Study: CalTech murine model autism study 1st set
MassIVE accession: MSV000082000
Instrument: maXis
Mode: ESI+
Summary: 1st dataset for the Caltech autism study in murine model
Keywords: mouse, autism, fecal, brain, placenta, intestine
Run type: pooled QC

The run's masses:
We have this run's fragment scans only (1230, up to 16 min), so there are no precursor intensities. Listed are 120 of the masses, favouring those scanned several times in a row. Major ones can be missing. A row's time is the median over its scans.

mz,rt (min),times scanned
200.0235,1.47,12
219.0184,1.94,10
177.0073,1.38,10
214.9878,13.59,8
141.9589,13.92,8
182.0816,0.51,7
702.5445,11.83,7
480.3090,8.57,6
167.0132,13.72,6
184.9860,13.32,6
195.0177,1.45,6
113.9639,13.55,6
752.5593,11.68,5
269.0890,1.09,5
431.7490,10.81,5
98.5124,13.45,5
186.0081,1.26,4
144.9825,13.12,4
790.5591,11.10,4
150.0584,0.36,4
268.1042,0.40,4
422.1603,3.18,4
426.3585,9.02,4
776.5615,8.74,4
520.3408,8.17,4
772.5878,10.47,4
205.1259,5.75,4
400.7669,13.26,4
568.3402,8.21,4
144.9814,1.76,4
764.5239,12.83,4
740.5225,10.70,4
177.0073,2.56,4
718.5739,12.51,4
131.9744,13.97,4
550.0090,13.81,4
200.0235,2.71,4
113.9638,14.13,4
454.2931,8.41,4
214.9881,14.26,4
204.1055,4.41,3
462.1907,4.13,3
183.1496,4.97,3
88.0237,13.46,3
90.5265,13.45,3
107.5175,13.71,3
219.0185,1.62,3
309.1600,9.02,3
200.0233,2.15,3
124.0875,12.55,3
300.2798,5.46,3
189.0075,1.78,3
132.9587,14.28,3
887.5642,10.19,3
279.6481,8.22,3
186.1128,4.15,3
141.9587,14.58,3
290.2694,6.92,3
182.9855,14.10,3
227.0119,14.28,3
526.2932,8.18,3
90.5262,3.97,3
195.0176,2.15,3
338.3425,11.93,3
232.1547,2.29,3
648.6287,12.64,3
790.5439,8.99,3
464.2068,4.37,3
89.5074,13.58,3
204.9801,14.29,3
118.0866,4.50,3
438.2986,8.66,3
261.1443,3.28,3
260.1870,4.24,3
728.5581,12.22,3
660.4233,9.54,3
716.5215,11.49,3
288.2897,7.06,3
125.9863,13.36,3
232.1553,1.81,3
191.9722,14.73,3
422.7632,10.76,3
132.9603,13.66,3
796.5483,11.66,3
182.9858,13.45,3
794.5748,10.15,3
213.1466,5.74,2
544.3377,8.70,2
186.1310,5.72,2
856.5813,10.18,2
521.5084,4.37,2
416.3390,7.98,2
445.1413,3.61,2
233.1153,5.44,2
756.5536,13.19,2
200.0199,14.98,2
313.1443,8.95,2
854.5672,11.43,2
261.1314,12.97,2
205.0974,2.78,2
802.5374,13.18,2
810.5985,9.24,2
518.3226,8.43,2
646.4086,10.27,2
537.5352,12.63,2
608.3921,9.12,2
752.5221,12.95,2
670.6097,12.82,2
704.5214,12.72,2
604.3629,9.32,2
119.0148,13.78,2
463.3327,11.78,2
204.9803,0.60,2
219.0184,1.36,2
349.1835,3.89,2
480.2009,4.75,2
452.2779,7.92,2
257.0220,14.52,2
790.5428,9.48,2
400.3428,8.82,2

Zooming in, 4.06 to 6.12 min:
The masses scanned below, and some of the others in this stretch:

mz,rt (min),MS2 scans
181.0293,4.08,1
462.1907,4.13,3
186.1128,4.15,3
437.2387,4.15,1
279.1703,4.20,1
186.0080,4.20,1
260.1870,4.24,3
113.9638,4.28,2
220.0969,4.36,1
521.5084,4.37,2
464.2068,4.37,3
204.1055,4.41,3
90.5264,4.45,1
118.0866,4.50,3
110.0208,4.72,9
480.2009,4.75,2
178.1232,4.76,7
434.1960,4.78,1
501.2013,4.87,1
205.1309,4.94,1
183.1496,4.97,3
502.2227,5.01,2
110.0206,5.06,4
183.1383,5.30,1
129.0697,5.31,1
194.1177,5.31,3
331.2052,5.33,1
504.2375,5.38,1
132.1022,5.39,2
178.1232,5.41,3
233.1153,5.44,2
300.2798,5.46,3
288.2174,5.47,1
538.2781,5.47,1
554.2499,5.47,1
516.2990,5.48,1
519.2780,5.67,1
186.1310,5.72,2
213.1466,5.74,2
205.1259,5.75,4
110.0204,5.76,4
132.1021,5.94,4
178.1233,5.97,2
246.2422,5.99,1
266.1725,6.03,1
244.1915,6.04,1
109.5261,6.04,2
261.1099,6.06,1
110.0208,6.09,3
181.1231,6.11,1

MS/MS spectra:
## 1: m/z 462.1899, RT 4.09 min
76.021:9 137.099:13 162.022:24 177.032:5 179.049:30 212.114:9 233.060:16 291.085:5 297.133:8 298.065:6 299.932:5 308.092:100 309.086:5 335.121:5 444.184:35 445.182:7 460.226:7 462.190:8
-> Ion C19H32N3O8S+, likely [M+H]+ of C19H31N3O8S; structure open. (p = 0.87). Class: Carboxylic acids and derivatives.
Peak formulas, by exact mass: m/z 462.190 C19H32N3O8S+ precursor; m/z 335.121 C16H19N2O6+; m/z 298.065 C11H12N3O7+; m/z 291.085 C7H19N2O8S+ loss of C12H13N; m/z 212.114 C7H18NO6+; m/z 179.049 C13H7O+; m/z 162.022 C5H8NO3S+; m/z 76.021 C2H6NS+

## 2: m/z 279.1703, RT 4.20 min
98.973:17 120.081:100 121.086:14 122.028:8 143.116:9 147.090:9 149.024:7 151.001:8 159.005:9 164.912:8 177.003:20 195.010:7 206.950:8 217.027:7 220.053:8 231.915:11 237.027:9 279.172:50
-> Ion C15H23N2O3+, likely [M+H]+ of C15H22N2O3; structure open. (p = 0.80). Class: Carboxylic acids and derivatives.
Peak formulas, by exact mass: m/z 279.172 C15H23N2O3+ precursor; m/z 149.024 C8H5O3+ loss of C7H18N2; m/z 147.090 C9H11N2+ loss of C6H12O3; m/z 120.081 C8H10N+ loss of C7H13NO3

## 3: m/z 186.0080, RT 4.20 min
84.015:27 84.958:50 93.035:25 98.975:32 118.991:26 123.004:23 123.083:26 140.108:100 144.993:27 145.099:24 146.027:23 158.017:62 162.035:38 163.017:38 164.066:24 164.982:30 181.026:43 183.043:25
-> No confident match or formula.

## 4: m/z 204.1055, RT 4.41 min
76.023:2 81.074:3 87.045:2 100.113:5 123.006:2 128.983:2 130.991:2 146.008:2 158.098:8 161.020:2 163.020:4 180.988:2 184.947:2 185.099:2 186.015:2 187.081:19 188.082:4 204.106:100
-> No annotation.

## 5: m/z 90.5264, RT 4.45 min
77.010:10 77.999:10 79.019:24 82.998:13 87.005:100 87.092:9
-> Unassigned.

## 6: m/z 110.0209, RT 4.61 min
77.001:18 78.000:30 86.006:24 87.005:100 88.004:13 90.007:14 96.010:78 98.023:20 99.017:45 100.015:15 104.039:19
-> Likely inorganic or metal-containing ion. (p = 0.81)

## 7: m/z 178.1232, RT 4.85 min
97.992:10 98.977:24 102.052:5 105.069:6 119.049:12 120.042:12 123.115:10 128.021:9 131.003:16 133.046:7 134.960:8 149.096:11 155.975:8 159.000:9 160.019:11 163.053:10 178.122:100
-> Ion formula probably C11H16NO+. A better scan would help confirm this.

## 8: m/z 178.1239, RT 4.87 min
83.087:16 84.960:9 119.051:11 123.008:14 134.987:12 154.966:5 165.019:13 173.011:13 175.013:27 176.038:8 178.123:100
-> Ion formula probably C11H16NO+. A better scan would help confirm this.

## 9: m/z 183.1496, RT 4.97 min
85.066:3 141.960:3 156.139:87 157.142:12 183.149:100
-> Composition C10H19N2O+; not identified further. A better scan would help confirm this.

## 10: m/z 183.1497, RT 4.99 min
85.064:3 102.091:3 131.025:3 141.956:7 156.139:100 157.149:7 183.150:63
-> Ion C10H19N2O+, likely [M+H]+ of C10H18N2O; structure open. A better scan would help confirm this. (p = 0.90).
Peak formulas, by exact mass: m/z 183.150 C10H19N2O+ precursor; m/z 156.139 C9H18NO+ loss of HCN

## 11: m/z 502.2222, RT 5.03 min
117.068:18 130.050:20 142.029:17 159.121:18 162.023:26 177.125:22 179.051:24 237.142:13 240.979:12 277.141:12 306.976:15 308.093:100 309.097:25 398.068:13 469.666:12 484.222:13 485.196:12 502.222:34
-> Tentative formulas, best first: C22H36N3O8S+, score 0.13. Neutral losses: NH3 to 485.196.

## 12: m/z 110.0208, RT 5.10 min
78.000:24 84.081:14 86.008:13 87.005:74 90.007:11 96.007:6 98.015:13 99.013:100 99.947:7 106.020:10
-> No confident match or formula.

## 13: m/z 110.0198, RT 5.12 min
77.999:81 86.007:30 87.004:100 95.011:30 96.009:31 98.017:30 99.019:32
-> Likely inorganic or metal-containing ion. A better scan would help confirm this. (p = 0.79)

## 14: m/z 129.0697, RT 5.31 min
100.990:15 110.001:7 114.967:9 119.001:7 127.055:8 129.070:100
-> Ion formula probably C10H9+.

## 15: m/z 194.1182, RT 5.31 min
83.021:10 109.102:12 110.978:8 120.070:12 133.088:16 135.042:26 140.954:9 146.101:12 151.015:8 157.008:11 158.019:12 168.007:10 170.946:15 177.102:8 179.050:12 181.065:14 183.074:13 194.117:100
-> Ion formula probably C11H16NO2+. A better scan would help confirm this. Some main peaks are unassigned, so the spectrum may be mixed.

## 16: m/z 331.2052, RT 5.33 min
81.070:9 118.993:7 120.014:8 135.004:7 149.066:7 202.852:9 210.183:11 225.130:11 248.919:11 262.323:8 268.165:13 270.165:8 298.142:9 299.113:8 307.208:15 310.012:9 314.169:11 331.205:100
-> Ion formula probably C16H31N2O3S+. A better scan would help confirm this.

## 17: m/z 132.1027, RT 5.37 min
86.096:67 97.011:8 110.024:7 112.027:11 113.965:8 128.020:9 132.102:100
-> Ion C6H14NO2+, likely [M+H]+ of C6H13NO2; structure open. A better scan would help confirm this. (p = 0.74).
Ranked candidates for C6H13NO2 [M+H]+: Leucine, CC(C)CC(N)C(=O)O (0.46); Isoleucine, CCC(C)C(N)C(=O)O (0.04); none of these (0.50)
Peak formulas, by exact mass: m/z 132.102 C6H14NO2+ precursor; m/z 86.096 C5H12N+ loss of CH2O2

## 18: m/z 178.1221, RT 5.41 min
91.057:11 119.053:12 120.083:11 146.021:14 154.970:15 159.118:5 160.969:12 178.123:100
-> Composition C11H16NO+; not identified further. A better scan would help confirm this.

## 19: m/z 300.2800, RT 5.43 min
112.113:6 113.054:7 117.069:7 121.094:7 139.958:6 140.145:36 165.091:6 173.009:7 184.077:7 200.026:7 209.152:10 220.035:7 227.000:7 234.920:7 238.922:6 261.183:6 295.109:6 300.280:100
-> Unassigned.

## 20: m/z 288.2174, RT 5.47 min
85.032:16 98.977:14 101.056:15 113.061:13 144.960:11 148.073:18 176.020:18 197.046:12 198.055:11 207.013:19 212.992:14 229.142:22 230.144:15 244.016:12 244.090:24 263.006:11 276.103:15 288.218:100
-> Ion formula probably C15H30NO4+. A better scan would help confirm this. Some main peaks are unassigned, so the spectrum may be mixed.

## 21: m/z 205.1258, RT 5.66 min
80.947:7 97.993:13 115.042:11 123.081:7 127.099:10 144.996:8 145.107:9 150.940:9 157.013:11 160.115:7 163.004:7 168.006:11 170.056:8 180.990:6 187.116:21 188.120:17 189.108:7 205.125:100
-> Ion formula probably C10H21O2S+. A better scan would help confirm this.

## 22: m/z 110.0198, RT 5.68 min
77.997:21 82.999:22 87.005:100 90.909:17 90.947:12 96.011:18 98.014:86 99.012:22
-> Likely inorganic or metal-containing ion. (p = 0.81)

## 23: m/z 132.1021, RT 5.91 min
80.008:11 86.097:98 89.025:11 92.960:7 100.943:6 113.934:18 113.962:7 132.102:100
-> Composition C6H14NO2+; not identified further. A better scan would help confirm this.

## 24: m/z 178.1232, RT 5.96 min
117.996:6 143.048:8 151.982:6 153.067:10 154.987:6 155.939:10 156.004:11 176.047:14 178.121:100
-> Ion formula probably C11H16NO+. A better scan would help confirm this.

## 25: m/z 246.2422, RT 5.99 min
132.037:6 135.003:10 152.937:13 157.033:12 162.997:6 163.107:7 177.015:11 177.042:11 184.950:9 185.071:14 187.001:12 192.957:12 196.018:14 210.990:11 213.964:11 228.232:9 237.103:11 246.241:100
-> Ion formula probably C14H32NO2+. A better scan would help confirm this. Some main peaks are unassigned, so the spectrum may be mixed.

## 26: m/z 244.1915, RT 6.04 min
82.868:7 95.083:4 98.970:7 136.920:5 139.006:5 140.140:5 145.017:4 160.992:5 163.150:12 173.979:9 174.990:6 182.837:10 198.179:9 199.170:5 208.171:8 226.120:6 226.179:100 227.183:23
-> Ion C13H26NO3+, likely [M+H]+ of C13H25NO3; structure open. (p = 0.81).
Peak formulas, by exact mass: m/z 226.179 C13H24NO2+ loss of H2O; m/z 199.170 C12H23O2+ loss of CH3NO

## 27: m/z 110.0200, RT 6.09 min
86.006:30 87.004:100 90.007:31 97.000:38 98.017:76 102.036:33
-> Likely inorganic or metal-containing ion. A better scan would help confirm this. (p = 0.79)

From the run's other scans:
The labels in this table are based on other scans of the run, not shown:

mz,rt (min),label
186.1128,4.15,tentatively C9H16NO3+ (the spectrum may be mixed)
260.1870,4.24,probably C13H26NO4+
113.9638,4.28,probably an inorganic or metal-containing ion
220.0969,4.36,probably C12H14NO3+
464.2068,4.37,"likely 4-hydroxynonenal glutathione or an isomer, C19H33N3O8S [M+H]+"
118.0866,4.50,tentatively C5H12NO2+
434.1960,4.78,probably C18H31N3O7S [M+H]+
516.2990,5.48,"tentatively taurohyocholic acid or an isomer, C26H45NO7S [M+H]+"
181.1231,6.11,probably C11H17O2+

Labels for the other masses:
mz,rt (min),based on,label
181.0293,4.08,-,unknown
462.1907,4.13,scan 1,probably C19H31N3O8S [M+H]+
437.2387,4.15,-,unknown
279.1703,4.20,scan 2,probably C15H22N2O3 [M+H]+
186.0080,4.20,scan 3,unknown
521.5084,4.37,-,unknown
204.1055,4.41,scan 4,unknown
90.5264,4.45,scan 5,unknown
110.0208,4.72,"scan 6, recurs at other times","probably an inorganic or metal-containing ion (perhaps background, or a peak's tail)"
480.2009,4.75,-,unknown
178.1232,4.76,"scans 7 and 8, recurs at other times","tentatively C11H16NO+ (perhaps background, or a peak's tail)"
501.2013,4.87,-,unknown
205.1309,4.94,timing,probably [M+Na]+ of the molecule that gives 183.1496 (C10H18N2O)
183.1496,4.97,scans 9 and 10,probably C10H18N2O [M+H]+
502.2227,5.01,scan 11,unknown
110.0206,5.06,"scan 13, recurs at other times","probably an inorganic or metal-containing ion (perhaps background, or a peak's tail)"
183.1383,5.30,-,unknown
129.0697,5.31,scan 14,tentatively C10H9+
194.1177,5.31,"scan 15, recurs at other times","tentatively C11H16NO2+ (the spectrum may be mixed) (perhaps background, or a peak's tail)"
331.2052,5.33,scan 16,tentatively C16H31N2O3S+
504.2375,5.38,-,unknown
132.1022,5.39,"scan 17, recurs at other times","probably C6H13NO2 [M+H]+ (perhaps background, or a peak's tail)"
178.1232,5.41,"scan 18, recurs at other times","probably C11H16NO+ (perhaps background, or a peak's tail)"
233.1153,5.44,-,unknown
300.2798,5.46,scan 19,unknown
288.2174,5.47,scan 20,tentatively C15H30NO4+ (the spectrum may be mixed)
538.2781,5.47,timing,probably [M+Na]+ of the molecule that gives 516.2990 (tentatively taurohyocholic acid or an isomer)
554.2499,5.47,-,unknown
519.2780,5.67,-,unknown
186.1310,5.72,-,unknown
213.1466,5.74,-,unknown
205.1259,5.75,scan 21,tentatively C10H21O2S+
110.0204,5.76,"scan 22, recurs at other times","probably an inorganic or metal-containing ion (perhaps background, or a peak's tail)"
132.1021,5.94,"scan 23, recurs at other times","probably C6H14NO2+ (perhaps background, or a peak's tail)"
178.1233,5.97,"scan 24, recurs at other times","tentatively C11H16NO+ (perhaps background, or a peak's tail)"
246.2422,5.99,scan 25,tentatively C14H32NO2+ (the spectrum may be mixed)
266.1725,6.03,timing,probably [M+Na]+ of the molecule that gives 244.1915 (C13H25NO3)
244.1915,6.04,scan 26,probably C13H25NO3 [M+H]+
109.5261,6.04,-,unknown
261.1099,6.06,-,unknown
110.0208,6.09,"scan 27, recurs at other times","probably an inorganic or metal-containing ion (perhaps background, or a peak's tail)"

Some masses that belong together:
- At 4.97 min, 2 masses probably come from one molecule, C10H18N2O: 183.1496 [M+H]+ and 205.1309 [M+Na]+.
- At 5.48 min, 2 masses probably come from one molecule, tentatively taurohyocholic acid or an isomer (C26H45NO7S): 516.2990 [M+H]+ and 538.2781 [M+Na]+.
- At 6.04 min, 2 masses probably come from one molecule, C13H25NO3: 244.1915 [M+H]+ and 266.1725 [M+Na]+.